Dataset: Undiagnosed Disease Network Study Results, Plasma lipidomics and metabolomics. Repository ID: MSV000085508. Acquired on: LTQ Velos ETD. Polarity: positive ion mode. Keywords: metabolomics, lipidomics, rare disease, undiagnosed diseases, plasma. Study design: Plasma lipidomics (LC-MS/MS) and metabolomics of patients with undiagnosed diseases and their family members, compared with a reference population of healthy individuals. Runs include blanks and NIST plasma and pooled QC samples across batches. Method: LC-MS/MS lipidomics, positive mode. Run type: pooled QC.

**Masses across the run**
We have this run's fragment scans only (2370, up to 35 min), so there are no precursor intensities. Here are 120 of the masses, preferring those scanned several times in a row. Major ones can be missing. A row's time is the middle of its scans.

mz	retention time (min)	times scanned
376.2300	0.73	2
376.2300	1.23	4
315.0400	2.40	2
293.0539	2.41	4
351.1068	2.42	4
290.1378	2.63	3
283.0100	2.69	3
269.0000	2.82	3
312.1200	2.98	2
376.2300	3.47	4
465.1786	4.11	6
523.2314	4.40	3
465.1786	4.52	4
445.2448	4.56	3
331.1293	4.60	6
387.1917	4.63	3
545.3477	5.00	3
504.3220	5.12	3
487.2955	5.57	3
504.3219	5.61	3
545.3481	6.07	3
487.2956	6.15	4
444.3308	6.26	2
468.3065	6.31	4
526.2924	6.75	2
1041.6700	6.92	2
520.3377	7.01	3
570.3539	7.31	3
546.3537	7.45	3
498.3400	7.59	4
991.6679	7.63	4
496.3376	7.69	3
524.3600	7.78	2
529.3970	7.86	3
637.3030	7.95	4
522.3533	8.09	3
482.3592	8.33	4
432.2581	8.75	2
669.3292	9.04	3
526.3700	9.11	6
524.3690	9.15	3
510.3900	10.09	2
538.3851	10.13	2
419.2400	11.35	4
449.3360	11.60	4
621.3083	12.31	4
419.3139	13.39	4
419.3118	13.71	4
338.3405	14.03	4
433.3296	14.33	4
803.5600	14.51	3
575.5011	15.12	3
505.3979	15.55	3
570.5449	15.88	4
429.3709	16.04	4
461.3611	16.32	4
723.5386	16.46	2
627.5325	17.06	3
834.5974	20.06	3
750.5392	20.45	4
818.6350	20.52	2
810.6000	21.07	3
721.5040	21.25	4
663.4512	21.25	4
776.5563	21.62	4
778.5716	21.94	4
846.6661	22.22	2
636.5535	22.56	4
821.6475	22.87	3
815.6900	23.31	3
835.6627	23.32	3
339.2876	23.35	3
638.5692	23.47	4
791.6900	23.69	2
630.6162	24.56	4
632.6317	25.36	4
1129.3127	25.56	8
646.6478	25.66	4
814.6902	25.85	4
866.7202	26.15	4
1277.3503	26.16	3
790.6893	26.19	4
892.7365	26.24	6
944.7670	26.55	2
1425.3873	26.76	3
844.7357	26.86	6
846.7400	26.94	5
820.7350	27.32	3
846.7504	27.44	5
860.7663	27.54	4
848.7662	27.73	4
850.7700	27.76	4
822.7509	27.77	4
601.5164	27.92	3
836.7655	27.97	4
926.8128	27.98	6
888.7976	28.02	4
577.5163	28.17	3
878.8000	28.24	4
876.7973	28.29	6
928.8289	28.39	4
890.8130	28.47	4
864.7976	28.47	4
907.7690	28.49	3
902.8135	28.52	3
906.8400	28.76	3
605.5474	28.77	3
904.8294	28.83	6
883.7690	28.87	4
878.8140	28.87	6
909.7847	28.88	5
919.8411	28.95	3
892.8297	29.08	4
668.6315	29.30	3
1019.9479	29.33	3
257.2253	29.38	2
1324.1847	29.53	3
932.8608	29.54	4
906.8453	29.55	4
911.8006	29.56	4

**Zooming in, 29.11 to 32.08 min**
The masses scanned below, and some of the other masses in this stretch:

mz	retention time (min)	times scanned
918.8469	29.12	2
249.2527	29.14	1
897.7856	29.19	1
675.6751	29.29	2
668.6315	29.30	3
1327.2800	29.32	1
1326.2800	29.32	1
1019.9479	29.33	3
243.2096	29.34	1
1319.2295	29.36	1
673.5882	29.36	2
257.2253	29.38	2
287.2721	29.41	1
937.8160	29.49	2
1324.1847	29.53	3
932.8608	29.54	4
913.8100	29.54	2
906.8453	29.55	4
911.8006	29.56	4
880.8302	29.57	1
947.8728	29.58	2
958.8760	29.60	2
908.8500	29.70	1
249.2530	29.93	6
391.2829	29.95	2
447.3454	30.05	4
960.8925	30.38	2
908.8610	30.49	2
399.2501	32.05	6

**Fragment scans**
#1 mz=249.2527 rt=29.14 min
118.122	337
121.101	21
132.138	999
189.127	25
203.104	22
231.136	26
By mass alone: 132.138 C7H18NO+, 118.122 C6H16NO+.

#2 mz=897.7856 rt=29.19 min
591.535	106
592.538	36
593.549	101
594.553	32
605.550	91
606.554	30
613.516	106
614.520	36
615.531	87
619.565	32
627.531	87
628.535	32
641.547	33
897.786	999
C56H106NaO6+; most likely C56H106O6 as [M+Na]+. No structure assigned. Estimated probability 0.82. Class: Glycerolipids.
Peaks:
897.786 = C56H106NaO6+ precursor
641.547 = C40H74NaO4+
627.531 = C39H72NaO4+
619.565 = C40H75O4+
613.516 = C38H70NaO4+
605.550 = C39H73O4+
593.549 = C38H73O4+
591.535 = C38H71O4+

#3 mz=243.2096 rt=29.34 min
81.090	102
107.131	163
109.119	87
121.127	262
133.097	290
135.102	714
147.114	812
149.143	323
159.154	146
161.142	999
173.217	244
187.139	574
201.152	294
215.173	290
No annotation.

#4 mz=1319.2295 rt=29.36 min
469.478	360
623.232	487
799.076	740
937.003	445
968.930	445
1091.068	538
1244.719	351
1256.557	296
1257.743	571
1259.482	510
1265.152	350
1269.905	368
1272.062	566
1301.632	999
Ion formula probably C90H160NO4+. Another ion of the same compound would help confirm this.

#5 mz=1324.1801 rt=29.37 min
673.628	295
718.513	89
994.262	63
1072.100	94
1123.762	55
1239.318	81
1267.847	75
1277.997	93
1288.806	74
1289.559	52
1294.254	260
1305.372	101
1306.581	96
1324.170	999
Ion formula probably C90H156NaO4+. Another ion of the same compound would help confirm this.

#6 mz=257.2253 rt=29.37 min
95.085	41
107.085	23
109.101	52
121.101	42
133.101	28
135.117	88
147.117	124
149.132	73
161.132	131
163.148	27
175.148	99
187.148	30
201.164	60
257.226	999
The ion is C19H29+. Estimated probability 1.00. Class: Steroids and steroid derivatives.
Peaks:
257.226 = C19H29+ precursor
201.164 = C15H21+ (loss of C4H8)
187.148 = C14H19+ (loss of C5H10)
175.148 = C13H19+ (loss of C6H10)
163.148 = C12H19+ (loss of C7H10)
161.132 = C12H17+ (loss of C7H12)
149.132 = C11H17+
147.117 = C11H15+
135.117 = C10H15+
133.101 = C10H13+
121.101 = C9H13+
109.101 = C8H13+
107.085 = C8H11+
95.085 = C7H11+

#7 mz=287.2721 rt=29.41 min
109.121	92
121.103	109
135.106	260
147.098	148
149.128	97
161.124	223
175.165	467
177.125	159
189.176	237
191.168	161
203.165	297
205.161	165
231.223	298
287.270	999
No annotation.

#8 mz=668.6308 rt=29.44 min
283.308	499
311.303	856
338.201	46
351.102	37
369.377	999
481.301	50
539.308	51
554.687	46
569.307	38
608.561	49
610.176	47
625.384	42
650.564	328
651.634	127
Ion formula probably C45H82NO2+. A better scan would help confirm this. Much of the strong signal is not assigned to this ion.

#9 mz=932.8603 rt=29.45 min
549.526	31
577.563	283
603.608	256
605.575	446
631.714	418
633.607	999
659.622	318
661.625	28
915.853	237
The ion is C59H114NO6+. A better scan would help confirm this.

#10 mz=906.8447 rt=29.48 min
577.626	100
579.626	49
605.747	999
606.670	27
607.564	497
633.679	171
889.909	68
The ion is C57H112NO6+.

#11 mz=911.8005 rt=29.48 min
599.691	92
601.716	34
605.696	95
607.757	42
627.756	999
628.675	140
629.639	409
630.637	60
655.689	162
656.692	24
The ion is C57H108NaO6+. A better scan would help confirm this.

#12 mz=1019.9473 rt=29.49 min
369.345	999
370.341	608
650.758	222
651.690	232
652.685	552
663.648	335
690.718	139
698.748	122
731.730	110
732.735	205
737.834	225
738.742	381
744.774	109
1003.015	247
Ion formula probably C72H123O2+. A better scan would help confirm this. Much of the strong signal is not assigned to this ion.

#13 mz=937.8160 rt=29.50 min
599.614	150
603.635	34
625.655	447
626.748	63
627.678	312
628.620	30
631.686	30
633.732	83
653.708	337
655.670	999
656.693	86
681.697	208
C59H110NaO6+; most likely C59H110O6 as [M+Na]+. No structure assigned. Estimated probability 0.87. Class: Glycerolipids. A better scan would help confirm this.
Peaks:
655.670 = C44H88NaO+

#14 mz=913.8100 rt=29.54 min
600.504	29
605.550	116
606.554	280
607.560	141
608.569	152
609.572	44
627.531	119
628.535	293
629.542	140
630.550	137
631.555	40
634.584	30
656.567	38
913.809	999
Ion formula probably C57H108NaO6+. What was isolated is the M+2 isotope of that ion.

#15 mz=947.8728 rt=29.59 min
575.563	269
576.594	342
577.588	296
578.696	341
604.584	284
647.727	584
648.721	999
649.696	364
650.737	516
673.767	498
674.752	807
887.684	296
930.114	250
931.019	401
Ion formula probably C59H115N2O6+. A better scan would help confirm this.

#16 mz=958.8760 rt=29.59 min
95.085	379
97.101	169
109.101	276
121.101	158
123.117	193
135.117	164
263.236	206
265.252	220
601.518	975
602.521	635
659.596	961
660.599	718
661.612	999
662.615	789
Lipid: TG 58:3 (C61H112O6, [M+NH4]+).
Peaks:
661.612 = C43H81O4+
659.596 = C43H79O4+
601.518 = C39H69O4+
265.252 = C18H33O+
263.236 = C18H31O+
135.117 = C10H15+
123.117 = C9H15+
121.101 = C9H13+
109.101 = C8H13+
97.101 = C7H13+
95.085 = C7H11+

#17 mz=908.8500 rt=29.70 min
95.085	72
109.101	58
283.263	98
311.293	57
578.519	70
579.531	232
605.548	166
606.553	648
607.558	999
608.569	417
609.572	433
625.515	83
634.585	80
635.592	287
The ion is C57H112NO6+. What was isolated is the M+2 isotope of that ion.

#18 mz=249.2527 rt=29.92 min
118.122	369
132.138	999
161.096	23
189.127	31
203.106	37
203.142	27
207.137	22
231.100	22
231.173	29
By mass alone: 132.138 C7H18NO+, 118.122 C6H16NO+.

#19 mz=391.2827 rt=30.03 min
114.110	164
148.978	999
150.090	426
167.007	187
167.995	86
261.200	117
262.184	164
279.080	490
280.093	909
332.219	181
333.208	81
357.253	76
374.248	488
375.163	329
The ion is C24H39O4+. A better scan would help confirm this. Much of the strong signal is not assigned to this ion.

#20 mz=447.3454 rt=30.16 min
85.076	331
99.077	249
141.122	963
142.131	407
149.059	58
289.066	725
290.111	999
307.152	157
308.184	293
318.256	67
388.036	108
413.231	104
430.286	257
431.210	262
Ion formula probably C28H47O4+. A better scan would help confirm this. Much of the strong signal is not assigned to this ion.

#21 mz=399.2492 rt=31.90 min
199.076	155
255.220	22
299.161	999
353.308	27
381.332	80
[M+H]+ of C18H39O7P, probably Tri(butoxyethyl)phosphate, CCCCOCCOP(=O)(OCCOCCCC)OCCOCCCC. Estimated probability 0.77. Class: Organic phosphoric acids and derivatives. A better scan would help confirm this.
Chance of each structure for C18H39O7P [M+H]+:
Tri(butoxyethyl)phosphate, CCCCOCCOP(=O)(OCCOCCCC)OCCOCCCC 77%
none of these 23%
Peaks:
299.161 = C12H28O6P+ (*OP(=O)(OCCOCCCC)OCCOCCCC)

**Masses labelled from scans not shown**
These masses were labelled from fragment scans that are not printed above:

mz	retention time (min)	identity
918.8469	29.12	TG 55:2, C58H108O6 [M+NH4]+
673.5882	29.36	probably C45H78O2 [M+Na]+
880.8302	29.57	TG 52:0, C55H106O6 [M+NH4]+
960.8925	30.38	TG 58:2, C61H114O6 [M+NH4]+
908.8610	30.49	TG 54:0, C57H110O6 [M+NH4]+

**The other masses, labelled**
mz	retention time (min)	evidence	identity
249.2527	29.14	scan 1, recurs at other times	unknown (perhaps background, or a peak's tail)
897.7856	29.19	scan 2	probably C56H106O6 [M+Na]+
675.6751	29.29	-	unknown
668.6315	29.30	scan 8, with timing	probably [M+NH4]+ of the molecule that gives 673.5882 (C45H78O2)
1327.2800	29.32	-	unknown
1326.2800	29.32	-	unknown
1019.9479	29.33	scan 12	tentatively C72H123O2+ (the spectrum may be mixed)
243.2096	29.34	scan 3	unknown
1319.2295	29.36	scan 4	tentatively C90H160NO4+
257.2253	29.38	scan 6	C19H29+
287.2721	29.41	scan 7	unknown
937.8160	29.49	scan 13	probably C59H110O6 [M+Na]+
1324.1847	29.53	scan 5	tentatively C90H156NaO4+
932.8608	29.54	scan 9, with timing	probably [M+NH4]+ of the molecule that gives 937.8160 (C59H110O6)
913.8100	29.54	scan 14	perhaps an isotope peak of C57H108NaO6+
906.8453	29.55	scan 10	probably C57H112NO6+
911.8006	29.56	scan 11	probably C57H108NaO6+
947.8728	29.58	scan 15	tentatively C59H115N2O6+
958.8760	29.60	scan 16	TG 58:3, C61H112O6 [M+NH4]+
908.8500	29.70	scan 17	perhaps an isotope peak of C57H112NO6+
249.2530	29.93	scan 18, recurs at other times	unknown (perhaps background, or a peak's tail)
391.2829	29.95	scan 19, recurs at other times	probably C24H39O4+ (the spectrum may be mixed) (perhaps background, or a peak's tail)
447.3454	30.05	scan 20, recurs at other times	tentatively C28H47O4+ (the spectrum may be mixed) (perhaps background, or a peak's tail)
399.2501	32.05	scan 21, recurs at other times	likely Tri(butoxyethyl)phosphate, C18H39O7P [M+H]+, usually a lab contaminant (perhaps background, or a peak's tail)

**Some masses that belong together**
- At 29.36 min, 2 masses probably come from one molecule, C45H78O2: 673.5882 [M+Na]+ and 668.6315 [M+NH4]+.
- At 29.49 min, 2 masses probably come from one molecule, C59H110O6: 937.8160 [M+Na]+ and 932.8608 [M+NH4]+.